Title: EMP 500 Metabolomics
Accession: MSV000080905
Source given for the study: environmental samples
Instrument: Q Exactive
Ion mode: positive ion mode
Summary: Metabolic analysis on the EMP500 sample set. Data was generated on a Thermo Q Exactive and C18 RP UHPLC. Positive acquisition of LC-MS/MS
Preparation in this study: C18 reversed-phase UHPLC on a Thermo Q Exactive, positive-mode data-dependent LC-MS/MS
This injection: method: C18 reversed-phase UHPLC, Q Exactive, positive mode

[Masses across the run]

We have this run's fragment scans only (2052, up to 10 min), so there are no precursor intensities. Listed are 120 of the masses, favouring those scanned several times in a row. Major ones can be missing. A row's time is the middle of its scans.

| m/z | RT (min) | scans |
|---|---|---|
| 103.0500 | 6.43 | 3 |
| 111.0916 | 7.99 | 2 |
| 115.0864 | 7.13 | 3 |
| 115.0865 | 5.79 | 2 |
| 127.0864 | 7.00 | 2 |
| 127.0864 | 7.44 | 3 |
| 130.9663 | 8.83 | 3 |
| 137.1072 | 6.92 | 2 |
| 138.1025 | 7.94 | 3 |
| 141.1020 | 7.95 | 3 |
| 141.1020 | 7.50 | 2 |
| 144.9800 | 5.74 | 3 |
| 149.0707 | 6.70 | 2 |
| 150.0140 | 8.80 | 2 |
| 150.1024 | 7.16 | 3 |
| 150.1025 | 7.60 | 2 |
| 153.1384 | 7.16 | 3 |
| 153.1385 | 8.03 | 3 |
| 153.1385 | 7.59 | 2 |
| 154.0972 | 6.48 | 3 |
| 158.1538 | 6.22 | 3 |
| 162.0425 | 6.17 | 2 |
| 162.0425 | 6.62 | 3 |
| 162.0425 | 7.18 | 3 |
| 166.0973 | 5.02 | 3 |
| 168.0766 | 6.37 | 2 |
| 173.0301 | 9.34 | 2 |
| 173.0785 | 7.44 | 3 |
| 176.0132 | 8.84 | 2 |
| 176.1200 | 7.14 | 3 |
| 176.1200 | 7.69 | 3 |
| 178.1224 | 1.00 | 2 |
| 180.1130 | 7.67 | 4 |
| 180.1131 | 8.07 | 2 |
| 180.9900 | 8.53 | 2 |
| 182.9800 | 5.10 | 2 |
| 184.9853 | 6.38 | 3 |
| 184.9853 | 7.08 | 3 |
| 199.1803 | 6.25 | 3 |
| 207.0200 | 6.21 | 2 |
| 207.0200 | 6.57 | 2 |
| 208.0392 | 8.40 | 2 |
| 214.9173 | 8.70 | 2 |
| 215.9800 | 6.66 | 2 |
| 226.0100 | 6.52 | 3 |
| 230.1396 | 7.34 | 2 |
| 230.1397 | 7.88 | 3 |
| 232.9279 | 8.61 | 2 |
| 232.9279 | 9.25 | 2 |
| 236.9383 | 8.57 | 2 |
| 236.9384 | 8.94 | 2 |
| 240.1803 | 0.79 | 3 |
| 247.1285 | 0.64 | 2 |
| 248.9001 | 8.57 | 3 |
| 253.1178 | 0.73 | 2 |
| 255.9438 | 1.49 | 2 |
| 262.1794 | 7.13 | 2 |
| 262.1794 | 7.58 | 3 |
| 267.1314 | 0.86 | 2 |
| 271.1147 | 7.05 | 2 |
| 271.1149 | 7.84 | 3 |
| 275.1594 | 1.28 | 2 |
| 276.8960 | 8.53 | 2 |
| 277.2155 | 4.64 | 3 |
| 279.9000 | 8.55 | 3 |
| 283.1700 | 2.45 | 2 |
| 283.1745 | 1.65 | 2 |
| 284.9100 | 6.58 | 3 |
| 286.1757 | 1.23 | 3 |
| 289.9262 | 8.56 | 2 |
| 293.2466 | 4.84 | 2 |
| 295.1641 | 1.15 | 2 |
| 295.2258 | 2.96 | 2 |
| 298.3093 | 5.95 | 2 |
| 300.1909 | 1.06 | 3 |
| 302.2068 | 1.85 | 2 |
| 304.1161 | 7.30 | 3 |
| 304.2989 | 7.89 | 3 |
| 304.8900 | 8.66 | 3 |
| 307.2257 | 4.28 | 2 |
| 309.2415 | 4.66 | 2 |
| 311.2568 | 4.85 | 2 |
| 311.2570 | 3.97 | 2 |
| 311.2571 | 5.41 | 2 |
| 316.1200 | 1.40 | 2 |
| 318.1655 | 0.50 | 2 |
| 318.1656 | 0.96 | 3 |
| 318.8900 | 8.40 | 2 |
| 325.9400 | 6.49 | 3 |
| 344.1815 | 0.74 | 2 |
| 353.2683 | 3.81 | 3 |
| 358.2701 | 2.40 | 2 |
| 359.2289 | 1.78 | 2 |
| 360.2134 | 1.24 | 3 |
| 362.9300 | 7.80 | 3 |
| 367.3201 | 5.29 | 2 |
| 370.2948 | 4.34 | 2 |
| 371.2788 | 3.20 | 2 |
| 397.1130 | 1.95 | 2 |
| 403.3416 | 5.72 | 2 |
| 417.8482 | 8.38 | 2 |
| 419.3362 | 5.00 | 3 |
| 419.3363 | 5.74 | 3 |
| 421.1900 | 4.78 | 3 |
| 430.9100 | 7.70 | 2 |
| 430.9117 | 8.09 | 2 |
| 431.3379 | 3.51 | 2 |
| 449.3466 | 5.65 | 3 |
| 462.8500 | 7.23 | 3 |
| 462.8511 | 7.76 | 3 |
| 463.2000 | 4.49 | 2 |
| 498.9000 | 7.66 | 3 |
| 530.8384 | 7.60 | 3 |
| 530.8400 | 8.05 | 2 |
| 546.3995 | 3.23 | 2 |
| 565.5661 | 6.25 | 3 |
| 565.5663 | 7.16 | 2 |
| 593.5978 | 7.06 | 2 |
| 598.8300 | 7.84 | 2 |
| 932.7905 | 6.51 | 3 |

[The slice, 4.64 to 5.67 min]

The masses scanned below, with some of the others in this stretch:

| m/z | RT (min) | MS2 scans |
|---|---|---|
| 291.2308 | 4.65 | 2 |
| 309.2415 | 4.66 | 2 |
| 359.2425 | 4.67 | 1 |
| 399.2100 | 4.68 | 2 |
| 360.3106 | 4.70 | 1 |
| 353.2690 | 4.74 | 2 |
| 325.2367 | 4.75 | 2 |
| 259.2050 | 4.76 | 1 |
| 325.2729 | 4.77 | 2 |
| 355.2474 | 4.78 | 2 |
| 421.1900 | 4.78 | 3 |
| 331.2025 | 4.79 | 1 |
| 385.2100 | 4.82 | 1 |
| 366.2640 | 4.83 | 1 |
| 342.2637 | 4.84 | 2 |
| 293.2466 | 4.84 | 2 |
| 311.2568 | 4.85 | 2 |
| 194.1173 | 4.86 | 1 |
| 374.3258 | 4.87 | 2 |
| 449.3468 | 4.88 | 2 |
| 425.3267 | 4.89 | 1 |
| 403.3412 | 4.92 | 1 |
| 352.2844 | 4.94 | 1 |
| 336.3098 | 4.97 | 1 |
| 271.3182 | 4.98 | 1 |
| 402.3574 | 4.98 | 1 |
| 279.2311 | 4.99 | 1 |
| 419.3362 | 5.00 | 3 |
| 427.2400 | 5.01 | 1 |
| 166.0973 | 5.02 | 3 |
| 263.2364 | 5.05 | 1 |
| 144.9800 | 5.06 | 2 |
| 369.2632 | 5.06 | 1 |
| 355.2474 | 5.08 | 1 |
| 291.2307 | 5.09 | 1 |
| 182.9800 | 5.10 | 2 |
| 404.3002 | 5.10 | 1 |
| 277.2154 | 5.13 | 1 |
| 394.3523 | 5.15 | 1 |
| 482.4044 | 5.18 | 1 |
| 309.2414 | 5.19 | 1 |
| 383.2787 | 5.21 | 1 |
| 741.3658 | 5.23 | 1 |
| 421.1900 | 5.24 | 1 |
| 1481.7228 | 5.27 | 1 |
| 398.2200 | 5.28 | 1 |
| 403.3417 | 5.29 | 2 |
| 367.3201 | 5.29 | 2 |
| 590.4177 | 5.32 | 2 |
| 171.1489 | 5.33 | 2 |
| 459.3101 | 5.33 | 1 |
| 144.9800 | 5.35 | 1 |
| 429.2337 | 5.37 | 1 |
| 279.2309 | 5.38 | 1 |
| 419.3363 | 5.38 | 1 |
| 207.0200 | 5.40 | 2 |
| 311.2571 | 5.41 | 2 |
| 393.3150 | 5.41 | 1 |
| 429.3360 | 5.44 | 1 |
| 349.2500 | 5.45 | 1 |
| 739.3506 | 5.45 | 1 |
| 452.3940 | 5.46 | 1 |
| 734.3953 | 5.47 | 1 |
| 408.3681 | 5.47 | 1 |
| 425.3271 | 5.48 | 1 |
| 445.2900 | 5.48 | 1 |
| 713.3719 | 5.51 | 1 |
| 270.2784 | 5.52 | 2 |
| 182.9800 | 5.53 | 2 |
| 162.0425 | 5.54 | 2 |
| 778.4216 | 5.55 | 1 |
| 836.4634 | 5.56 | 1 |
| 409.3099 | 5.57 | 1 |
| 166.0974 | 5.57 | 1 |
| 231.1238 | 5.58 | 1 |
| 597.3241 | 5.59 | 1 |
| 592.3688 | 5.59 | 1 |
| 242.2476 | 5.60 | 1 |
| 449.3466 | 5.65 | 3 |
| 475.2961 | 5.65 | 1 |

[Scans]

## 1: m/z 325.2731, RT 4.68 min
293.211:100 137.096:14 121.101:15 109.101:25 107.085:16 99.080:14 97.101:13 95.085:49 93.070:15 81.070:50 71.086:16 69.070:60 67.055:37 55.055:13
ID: The ion is C20H37O3+.
Fragment ions:
137.096 C9H13O+
121.101 C9H13+
109.101 C8H13+
107.085 C8H11+
99.080 C6H11O+
97.101 C7H13+
95.085 C7H11+
93.070 C7H9+
81.070 C6H9+
71.086 C5H11+
69.070 C5H9+
67.055 C5H7+
55.055 C4H7+

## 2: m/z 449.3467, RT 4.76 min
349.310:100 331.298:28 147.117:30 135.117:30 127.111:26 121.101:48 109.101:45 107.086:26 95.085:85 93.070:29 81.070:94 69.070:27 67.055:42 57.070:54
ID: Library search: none. Ranked ion formulas (unconfirmed): C24H49O7+, score 0.84. The first would be C24H48O7 as [M+H]+. If C24H49O7+: peaks explained: 349.310 C23H41O2+, 331.298 C23H39O+, 147.117 C11H15+, 135.117 C10H15+, 127.111 C8H15O+, 121.101 C9H13+, 109.101 C8H13+, 107.086 C8H11+, 95.085 C7H11+, 93.070 C7H9+, 81.070 C6H9+, 69.070 C5H9+, 67.055 C5H7+, 57.070 C4H9+.

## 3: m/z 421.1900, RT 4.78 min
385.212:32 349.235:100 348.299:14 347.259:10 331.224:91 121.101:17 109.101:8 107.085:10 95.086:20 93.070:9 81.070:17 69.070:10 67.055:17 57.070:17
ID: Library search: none. No confident formula. Small ions: 121.101 C9H13+, 109.101 C8H13+, 107.085 C8H11+, 95.086 C7H11+, 93.070 C7H9+, 81.070 C6H9+, 69.070 C5H9+, 67.055 C5H7+, 57.070 C4H9+.

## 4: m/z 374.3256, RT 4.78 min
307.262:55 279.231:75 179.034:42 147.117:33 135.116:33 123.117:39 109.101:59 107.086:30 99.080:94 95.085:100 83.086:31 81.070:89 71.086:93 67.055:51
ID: Likely formula C21H40O4 ([M+NH4]+, ion C21H44NO4+).
Fragment ions:
307.262 C20H35O2+
279.231 C18H31O2+
147.117 C11H15+
135.116 C10H15+
123.117 C9H15+
109.101 C8H13+
107.086 C8H11+
99.080 C6H11O+
95.085 C7H11+
83.086 C6H11+
81.070 C6H9+
71.086 C5H11+
67.055 C5H7+

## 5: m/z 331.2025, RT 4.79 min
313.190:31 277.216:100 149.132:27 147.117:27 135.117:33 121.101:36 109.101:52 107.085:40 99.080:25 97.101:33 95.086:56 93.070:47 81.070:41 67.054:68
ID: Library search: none. Ranked ion formulas (unconfirmed): C19H32KO2+, score 0.09. Small ions: 149.132 C11H17+, 147.117 C11H15+, 135.117 C10H15+, 121.101 C9H13+, 109.101 C8H13+, 107.085 C8H11+, 97.101 C7H13+, 95.086 C7H11+, 93.070 C7H9+, 81.070 C6H9+, 67.054 C5H7+.

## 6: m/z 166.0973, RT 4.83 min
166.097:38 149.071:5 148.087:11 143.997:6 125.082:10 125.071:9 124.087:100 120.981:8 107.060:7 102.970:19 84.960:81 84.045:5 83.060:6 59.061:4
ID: Tentative composition C8H12N3O+.
Fragment ions:
166.097 C8H12N3O+ (precursor)
149.071 C8H9N2O+
148.087 C8H10N3+
125.071 C6H9N2O+
124.087 C6H10N3+
107.060 C6H7N2+
84.045 C4H6NO+
83.060 C4H7N2+
Candidates for C8H11N3O [M+H]+, with the chance of each:
0.04 N-(4,6-dimethylpyrimidin-2-yl)acetamide, CC(=O)Nc1nc(C)cc(C)n1
0.03 1-(4,6-dimethyl-1,3,5-triazin-2-yl)propan-2-one, CC(=O)Cc1nc(C)nc(C)n1
0.03 N-(2,6-dimethylpyrimidin-4-yl)acetamide, CC(=O)Nc1cc(C)nc(C)n1 (in silico)
0.90 other

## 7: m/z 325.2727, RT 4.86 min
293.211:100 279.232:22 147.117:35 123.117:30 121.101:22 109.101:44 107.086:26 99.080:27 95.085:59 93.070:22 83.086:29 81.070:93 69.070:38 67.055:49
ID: The ion is C20H37O3+.
Fragment ions:
279.232 C18H31O2+
147.117 C11H15+
123.117 C9H15+
121.101 C9H13+
109.101 C8H13+
107.086 C8H11+
99.080 C6H11O+
95.085 C7H11+
93.070 C7H9+
83.086 C6H11+
81.070 C6H9+
69.070 C5H9+
67.055 C5H7+

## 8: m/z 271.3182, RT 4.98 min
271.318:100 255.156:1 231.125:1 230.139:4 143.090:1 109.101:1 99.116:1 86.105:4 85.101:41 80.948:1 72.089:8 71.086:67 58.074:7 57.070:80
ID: The ion is C18H40N+. The selected precursor is its M+1 isotope peak.

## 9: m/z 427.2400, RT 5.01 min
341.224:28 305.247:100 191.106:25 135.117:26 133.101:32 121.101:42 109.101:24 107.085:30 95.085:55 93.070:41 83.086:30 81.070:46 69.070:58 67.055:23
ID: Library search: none. Ranked ion formulas (unconfirmed): C25H35N2O2S+, score 0.26. Small ions: 135.117 C10H15+, 133.101 C10H13+, 121.101 C9H13+, 109.101 C8H13+, 107.085 C8H11+, 95.085 C7H11+, 93.070 C7H9+, 83.086 C6H11+, 81.070 C6H9+, 69.070 C5H9+, 67.055 C5H7+.

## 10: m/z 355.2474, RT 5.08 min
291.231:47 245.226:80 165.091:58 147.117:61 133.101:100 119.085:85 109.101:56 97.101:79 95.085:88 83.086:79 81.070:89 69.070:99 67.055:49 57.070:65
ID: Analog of Nephromopsic acid (CCCCCCCCCCCCCC1OC(=O)C(C)C1C(=O)O); mass difference +27.9949, +CO. (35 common, 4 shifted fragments) So [M+H]+ of C20H34O5. The formula is firmer than the structure.
Fragment ions:
291.231 C19H31O2+
245.226 C18H29+
165.091 C10H13O2+
147.117 C11H15+
133.101 C10H13+
119.085 C9H11+
109.101 C8H13+
97.101 C7H13+
95.085 C7H11+
83.086 C6H11+
81.070 C6H9+
69.070 C5H9+
67.055 C5H7+
57.070 C4H9+

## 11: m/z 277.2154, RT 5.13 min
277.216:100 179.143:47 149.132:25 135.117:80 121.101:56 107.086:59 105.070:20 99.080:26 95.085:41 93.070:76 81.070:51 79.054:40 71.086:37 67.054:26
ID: The ion is C18H29O2+.
Fragment ions:
277.216 C18H29O2+ (precursor)
179.143 C12H19O+
149.132 C11H17+
135.117 C10H15+
121.101 C9H13+
107.086 C8H11+
105.070 C8H9+
99.080 C6H11O+
95.085 C7H11+
93.070 C7H9+
81.070 C6H9+
79.054 C6H7+
71.086 C5H11+
67.054 C5H7+

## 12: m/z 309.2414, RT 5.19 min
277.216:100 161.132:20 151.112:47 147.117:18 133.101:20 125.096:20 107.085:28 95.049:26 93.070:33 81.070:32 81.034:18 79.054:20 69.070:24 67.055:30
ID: The ion is C19H33O3+.
Fragment ions:
277.216 C18H29O2+
161.132 C12H17+
151.112 C10H15O+
147.117 C11H15+
133.101 C10H13+
125.096 C8H13O+
107.085 C8H11+
95.049 C6H7O+
93.070 C7H9+
81.070 C6H9+
81.034 C5H5O+
79.054 C6H7+
69.070 C5H9+
67.055 C5H7+

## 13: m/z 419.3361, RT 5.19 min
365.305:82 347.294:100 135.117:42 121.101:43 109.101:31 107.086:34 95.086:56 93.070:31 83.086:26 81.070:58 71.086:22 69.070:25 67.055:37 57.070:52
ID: Likely formula C23H46O6 ([M+H]+, ion C23H47O6+).
Fragment ions:
365.305 C23H41O3+
347.294 C23H39O2+
135.117 C10H15+
121.101 C9H13+
109.101 C8H13+
107.086 C8H11+
95.086 C7H11+
93.070 C7H9+
83.086 C6H11+
81.070 C6H9+
71.086 C5H11+
69.070 C5H9+
67.055 C5H7+
57.070 C4H9+
Candidates for C23H46O6 [M+H]+, with the chance of each:
0.11 9,10,12,13-tetrahydroxytricosanoic acid, CCCCCCCCCCC(O)C(O)CC(O)C(O)CCCCCCCC(=O)O
0.07 CCCCCCCC(O)C(O)CCC(O)C(O)CCCCCCCCCC(=O)O (in silico)
0.82 other

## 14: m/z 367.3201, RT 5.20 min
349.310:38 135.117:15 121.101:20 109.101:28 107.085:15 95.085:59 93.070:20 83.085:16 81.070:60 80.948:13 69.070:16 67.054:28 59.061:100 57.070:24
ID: The ion is C23H43O3+.
Fragment ions:
349.310 C23H41O2+
135.117 C10H15+
121.101 C9H13+
109.101 C8H13+
107.085 C8H11+
95.085 C7H11+
93.070 C7H9+
83.085 C6H11+
81.070 C6H9+
69.070 C5H9+
67.054 C5H7+
57.070 C4H9+

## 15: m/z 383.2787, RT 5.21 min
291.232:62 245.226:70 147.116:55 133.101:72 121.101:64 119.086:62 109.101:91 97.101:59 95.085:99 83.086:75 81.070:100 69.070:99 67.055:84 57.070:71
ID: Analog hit: Neodihydroprotolichesterinic acid | CC1C(=O)OC(CCCCCCCCCC(C)(C)C)C1C(=O)O | [M+H]+ | delta +56.0262 | +C3H4O. (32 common, 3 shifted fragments) Formula C22H38O5, [M+H]+. Treat the relationship as a lead only.
Fragment ions:
291.232 C19H31O2+
245.226 C18H29+
147.116 C11H15+
133.101 C10H13+
121.101 C9H13+
119.086 C9H11+
109.101 C8H13+
97.101 C7H13+
95.085 C7H11+
83.086 C6H11+
81.070 C6H9+
69.070 C5H9+
67.055 C5H7+
57.070 C4H9+

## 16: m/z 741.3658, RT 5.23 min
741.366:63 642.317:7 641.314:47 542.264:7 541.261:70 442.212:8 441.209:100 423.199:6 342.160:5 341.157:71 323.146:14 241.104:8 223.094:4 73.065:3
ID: Likely formula C35H58O15 ([M+Na]+, ion C35H58NaO15+). Another ion of the same compound would help confirm this.
Fragment ions:
741.366 C35H58NaO15+ (precursor)
441.209 C20H34NaO9+
341.157 C15H26NaO7+
323.146 C15H24NaO6+
241.104 C10H18NaO5+
223.094 C10H16NaO4+

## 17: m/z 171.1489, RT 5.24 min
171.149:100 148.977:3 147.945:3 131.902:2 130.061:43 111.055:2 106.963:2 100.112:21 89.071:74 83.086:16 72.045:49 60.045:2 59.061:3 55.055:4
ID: Likely formula C9H18N2O ([M+H]+, ion C9H19N2O+).
Fragment ions:
171.149 C9H19N2O+ (precursor)
100.112 C6H14N+
89.071 C3H9N2O+
83.086 C6H11+
72.045 C3H6NO+
55.055 C4H7+

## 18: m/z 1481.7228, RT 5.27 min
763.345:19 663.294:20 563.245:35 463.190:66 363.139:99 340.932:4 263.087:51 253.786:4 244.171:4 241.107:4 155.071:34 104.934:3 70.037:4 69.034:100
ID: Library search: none. No confident formula. Small ions: 155.071 C8H11O3+, 69.034 C4H5O+.

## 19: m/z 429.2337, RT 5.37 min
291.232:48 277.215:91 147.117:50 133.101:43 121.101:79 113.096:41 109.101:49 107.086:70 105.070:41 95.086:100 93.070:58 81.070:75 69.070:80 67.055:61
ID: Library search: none. Ranked ion formulas (unconfirmed): C19H33N4O7+, score 0.13. Small ions: 147.117 C11H15+, 133.101 C10H13+, 121.101 C9H13+, 113.096 C7H13O+, 109.101 C8H13+, 107.086 C8H11+, 105.070 C8H9+, 95.086 C7H11+, 93.070 C7H9+, 81.070 C6H9+, 69.070 C5H9+, 67.055 C5H7+.

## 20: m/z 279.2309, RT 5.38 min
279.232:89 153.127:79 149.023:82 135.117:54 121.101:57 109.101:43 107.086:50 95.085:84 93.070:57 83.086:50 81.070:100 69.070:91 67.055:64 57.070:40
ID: The ion is C18H31O2+.
Fragment ions:
279.232 C18H31O2+ (precursor)
153.127 C10H17O+
135.117 C10H15+
121.101 C9H13+
109.101 C8H13+
107.086 C8H11+
95.085 C7H11+
93.070 C7H9+
83.086 C6H11+
81.070 C6H9+
69.070 C5H9+
67.055 C5H7+
57.070 C4H9+

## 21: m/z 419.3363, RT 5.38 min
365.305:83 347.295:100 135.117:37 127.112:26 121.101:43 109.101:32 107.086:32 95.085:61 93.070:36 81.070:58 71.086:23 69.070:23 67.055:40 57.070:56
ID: Likely formula C23H46O6 ([M+H]+, ion C23H47O6+).
Fragment ions:
365.305 C23H41O3+
347.295 C23H39O2+
135.117 C10H15+
127.112 C8H15O+
121.101 C9H13+
109.101 C8H13+
107.086 C8H11+
95.085 C7H11+
93.070 C7H9+
81.070 C6H9+
71.086 C5H11+
69.070 C5H9+
67.055 C5H7+
57.070 C4H9+
Candidates for C23H46O6 [M+H]+, with the chance of each:
0.11 9,10,12,13-tetrahydroxytricosanoic acid, CCCCCCCCCCC(O)C(O)CC(O)C(O)CCCCCCCC(=O)O
0.07 CCCCCCCC(O)C(O)CCC(O)C(O)CCCCCCCCCC(=O)O (in silico)
0.82 other

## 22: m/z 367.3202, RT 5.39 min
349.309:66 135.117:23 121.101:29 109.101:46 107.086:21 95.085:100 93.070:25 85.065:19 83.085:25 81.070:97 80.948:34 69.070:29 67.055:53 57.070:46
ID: Level 3: related to FA 22:1, with +CO (+27.9949 Da). 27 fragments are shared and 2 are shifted. Formula C23H42O3, [M+H]+. The formula is firmer than the structure.
Fragment ions:
349.309 C23H41O2+
135.117 C10H15+
121.101 C9H13+
109.101 C8H13+
107.086 C8H11+
95.085 C7H11+
93.070 C7H9+
85.065 C5H9O+
83.085 C6H11+
81.070 C6H9+
69.070 C5H9+
67.055 C5H7+
57.070 C4H9+

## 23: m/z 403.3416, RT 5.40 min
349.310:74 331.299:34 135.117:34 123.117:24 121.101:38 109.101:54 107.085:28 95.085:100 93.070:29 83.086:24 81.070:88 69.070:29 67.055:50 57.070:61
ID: Likely formula C23H46O5 ([M+H]+, ion C23H47O5+). Likely class: Fatty Acyls.
Fragment ions:
349.310 C23H41O2+
331.299 C23H39O+
135.117 C10H15+
123.117 C9H15+
121.101 C9H13+
109.101 C8H13+
107.085 C8H11+
95.085 C7H11+
93.070 C7H9+
83.086 C6H11+
81.070 C6H9+
69.070 C5H9+
67.055 C5H7+
57.070 C4H9+

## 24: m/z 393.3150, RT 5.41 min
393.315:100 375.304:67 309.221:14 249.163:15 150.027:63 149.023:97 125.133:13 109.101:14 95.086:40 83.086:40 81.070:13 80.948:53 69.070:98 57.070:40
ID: The ion is C28H41O+. This scan alone may not settle the call.
Fragment ions:
393.315 C28H41O+ (precursor)
375.304 C28H39+
309.221 C22H29O+
249.163 C19H21+
125.133 C9H17+
109.101 C8H13+
95.086 C7H11+
83.086 C6H11+
81.070 C6H9+
69.070 C5H9+
57.070 C4H9+

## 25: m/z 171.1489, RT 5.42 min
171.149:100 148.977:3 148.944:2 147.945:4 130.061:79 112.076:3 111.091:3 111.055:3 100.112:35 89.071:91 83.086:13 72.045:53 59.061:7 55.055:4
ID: Likely formula C9H18N2O ([M+H]+, ion C9H19N2O+).
Fragment ions:
171.149 C9H19N2O+ (precursor)
100.112 C6H14N+
89.071 C3H9N2O+
83.086 C6H11+
72.045 C3H6NO+
59.061 C2H7N2+
55.055 C4H7+

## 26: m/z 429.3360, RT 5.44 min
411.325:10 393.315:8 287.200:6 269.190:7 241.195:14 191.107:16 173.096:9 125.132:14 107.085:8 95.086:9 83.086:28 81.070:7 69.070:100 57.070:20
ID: Tentative: Ergosterol peroxide (C28H44O3, [M+H]+), CC(C)C(C)C=CC(C)C1CCC2C1(C)CCC1C23C=CC2(CC(O)CCC12C)OO3, or a close isomer.
Fragment ions:
411.325 C28H43O2+
393.315 C28H41O+
287.200 C19H27O2+
269.190 C19H25O+
241.195 C18H25+
125.132 C9H17+
107.085 C8H11+
95.086 C7H11+
83.086 C6H11+
81.070 C6H9+
69.070 C5H9+
57.070 C4H9+

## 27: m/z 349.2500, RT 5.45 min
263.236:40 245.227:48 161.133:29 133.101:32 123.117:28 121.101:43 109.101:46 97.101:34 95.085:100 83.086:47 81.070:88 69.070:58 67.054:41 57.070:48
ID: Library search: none. Ranked ion formulas (unconfirmed): C25H33O+, score 0.46. Small ions: 161.133 C12H17+, 133.101 C10H13+, 123.117 C9H15+, 121.101 C9H13+, 109.101 C8H13+, 97.101 C7H13+, 95.085 C7H11+, 83.086 C6H11+, 81.070 C6H9+, 69.070 C5H9+, 67.054 C5H7+, 57.070 C4H9+.

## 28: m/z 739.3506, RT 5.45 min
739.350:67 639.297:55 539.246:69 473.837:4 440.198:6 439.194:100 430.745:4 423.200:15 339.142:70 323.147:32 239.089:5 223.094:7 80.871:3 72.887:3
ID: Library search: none. Ranked ion formulas (unconfirmed): C35H56NaO15+, score 0.14.

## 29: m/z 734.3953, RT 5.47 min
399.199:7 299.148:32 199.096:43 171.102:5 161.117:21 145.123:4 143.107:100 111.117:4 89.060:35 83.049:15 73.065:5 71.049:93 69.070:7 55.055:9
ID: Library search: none. Ranked ion formulas (unconfirmed): C35H60NO15+, score 0.66. The first would be C35H56O15 as [M+NH4]+. If C35H60NO15+: fragment formulas: 299.148 C15H23O6+, 199.096 C10H15O4+, 171.102 C9H15O3+, 161.117 C8H17O3+, 145.123 C8H17O2+, 143.107 C8H15O2+, 111.117 C8H15+, 89.060 C4H9O2+, 83.049 C5H7O+, 73.065 C4H9O+, 71.049 C4H7O+, 69.070 C5H9+, 55.055 C4H7+.

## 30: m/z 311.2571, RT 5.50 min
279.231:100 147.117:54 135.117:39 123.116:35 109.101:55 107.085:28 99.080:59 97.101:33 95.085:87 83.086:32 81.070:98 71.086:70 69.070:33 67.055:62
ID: The ion is C19H35O3+.
Fragment ions:
279.231 C18H31O2+
147.117 C11H15+
135.117 C10H15+
123.116 C9H15+
109.101 C8H13+
107.085 C8H11+
99.080 C6H11O+
97.101 C7H13+
95.085 C7H11+
83.086 C6H11+
81.070 C6H9+
71.086 C5H11+
69.070 C5H9+
67.055 C5H7+

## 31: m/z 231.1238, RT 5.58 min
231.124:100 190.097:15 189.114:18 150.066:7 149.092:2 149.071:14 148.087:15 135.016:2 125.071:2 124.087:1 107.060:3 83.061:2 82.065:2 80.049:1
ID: The ion is C12H15N4O+.
Fragment ions:
231.124 C12H15N4O+ (precursor)
190.097 C10H12N3O+
189.114 C10H13N4+
150.066 C7H8N3O+
149.071 C8H9N2O+
148.087 C8H10N3+
125.071 C6H9N2O+
124.087 C6H10N3+
107.060 C6H7N2+
83.061 C4H7N2+
82.065 C5H8N+
80.049 C5H6N+

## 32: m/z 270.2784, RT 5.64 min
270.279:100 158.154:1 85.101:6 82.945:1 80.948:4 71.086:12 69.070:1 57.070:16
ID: The ion is C17H36NO+.
Fragment ions:
270.279 C17H36NO+ (precursor)
158.154 C9H20NO+
85.101 C6H13+
71.086 C5H11+
69.070 C5H9+
57.070 C4H9+

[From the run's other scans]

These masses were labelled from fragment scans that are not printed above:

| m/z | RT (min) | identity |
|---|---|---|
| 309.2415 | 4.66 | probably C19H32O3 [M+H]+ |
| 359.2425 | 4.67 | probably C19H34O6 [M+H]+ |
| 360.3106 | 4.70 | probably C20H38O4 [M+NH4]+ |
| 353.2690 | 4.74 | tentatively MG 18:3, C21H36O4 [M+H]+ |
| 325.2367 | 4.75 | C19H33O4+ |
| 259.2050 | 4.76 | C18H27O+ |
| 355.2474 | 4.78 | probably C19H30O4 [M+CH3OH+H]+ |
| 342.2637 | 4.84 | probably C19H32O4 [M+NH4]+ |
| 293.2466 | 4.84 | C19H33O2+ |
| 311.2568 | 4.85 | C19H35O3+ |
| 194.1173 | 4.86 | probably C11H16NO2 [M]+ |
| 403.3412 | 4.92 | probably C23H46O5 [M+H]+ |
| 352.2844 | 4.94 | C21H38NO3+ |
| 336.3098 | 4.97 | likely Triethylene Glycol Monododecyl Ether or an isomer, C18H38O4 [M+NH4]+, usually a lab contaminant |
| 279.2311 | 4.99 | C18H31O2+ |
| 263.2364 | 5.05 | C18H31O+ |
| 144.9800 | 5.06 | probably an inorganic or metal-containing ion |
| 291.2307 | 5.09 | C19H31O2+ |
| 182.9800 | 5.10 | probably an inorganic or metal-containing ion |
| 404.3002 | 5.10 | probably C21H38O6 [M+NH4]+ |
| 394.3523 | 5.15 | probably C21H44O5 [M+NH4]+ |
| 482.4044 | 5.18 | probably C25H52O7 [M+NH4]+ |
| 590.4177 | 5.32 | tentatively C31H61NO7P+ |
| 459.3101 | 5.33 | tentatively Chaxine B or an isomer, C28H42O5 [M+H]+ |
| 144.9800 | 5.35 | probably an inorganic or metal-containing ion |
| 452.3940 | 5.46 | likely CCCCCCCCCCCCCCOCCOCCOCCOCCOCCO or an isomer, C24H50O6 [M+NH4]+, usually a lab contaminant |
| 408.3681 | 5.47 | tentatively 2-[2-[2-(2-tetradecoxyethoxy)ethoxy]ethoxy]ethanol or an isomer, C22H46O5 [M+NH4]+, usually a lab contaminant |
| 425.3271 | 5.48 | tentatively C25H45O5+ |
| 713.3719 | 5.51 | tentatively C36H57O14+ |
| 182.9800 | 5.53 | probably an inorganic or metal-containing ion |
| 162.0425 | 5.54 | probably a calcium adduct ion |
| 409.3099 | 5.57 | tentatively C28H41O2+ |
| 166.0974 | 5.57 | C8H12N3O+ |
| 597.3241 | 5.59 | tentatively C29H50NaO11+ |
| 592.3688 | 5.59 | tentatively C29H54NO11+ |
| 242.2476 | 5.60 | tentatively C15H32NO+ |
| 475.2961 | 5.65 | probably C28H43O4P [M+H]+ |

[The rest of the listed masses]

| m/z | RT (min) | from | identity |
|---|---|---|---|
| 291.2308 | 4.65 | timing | probably [M+H-H2O]+ of the molecule that gives 309.2415 (C19H32O3) |
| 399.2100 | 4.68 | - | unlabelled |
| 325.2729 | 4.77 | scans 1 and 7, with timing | probably [M+H-H2O]+ of the molecule that gives 360.3106 (C20H38O4) |
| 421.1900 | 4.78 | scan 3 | unlabelled |
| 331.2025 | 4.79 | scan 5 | unlabelled |
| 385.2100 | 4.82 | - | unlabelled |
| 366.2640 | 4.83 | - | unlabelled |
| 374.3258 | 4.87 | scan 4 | probably C21H40O4 [M+NH4]+ |
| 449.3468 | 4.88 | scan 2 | unlabelled |
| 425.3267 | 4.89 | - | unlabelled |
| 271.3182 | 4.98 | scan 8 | perhaps an isotope peak of C18H40N+ |
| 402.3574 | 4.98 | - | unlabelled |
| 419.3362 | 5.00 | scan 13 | probably C23H46O6 [M+H]+ |
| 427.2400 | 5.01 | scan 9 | unlabelled |
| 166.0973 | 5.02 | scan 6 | tentatively C8H12N3O+ |
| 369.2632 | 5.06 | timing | probably [M+H-H2O]+ of the molecule that gives 404.3002 (C21H38O6) |
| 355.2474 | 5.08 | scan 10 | probably C20H34O5 [M+H]+ |
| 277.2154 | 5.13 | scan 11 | C18H29O2+ |
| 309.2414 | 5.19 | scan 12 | C19H33O3+ |
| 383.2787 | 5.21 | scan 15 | probably C22H38O5 [M+H]+ |
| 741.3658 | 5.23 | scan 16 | probably C35H58O15 [M+Na]+ |
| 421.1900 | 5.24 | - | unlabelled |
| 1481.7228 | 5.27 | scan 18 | unlabelled |
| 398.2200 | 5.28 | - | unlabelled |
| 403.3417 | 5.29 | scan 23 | probably C23H46O5 [M+H]+ |
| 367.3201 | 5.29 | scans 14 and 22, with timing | probably [M+H-2H2O]+ of the molecule that gives 403.3417 (C23H46O5) |
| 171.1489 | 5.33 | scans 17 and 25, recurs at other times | probably C9H18N2O [M+H]+ (perhaps background, or a peak's tail) |
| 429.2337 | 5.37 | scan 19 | unlabelled |
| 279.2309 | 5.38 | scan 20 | C18H31O2+ |
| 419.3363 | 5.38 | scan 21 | probably C23H46O6 [M+H]+ |
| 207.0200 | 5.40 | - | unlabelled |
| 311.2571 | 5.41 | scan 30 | C19H35O3+ |
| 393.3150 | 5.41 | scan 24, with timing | probably [M+H-2H2O]+ of the molecule that gives 429.3360 (tentatively Ergosterol peroxide or an isomer) |
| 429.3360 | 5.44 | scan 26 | tentatively Ergosterol peroxide or an isomer, C28H44O3 [M+H]+ |
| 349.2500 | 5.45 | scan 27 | unlabelled |
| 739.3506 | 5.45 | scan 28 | unlabelled |
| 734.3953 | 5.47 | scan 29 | unlabelled |
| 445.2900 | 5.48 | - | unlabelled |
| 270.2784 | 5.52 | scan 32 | C17H36NO+ |
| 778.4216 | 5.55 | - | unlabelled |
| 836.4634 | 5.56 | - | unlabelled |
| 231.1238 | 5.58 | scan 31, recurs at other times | C12H15N4O+ (perhaps background, or a peak's tail) |
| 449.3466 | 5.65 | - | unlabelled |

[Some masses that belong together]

- At 4.66 min, 2 masses probably come from one molecule, C19H32O3: 309.2415 [M+H]+ and 291.2308 [M+H-H2O]+.
- At 4.70 min, 2 masses probably come from one molecule, C20H38O4: 360.3106 [M+NH4]+ and 325.2729 [M+H-H2O]+.
- At 5.10 min, 2 masses probably come from one molecule, C21H38O6: 404.3002 [M+NH4]+ and 369.2632 [M+H-H2O]+.
- At 5.29 min, 2 masses probably come from one molecule, C23H46O5: 403.3417 [M+H]+ and 367.3201 [M+H-2H2O]+.
- At 5.44 min, 2 masses probably come from one molecule, tentatively Ergosterol peroxide or an isomer (C28H44O3): 429.3360 [M+H]+ and 393.3150 [M+H-2H2O]+.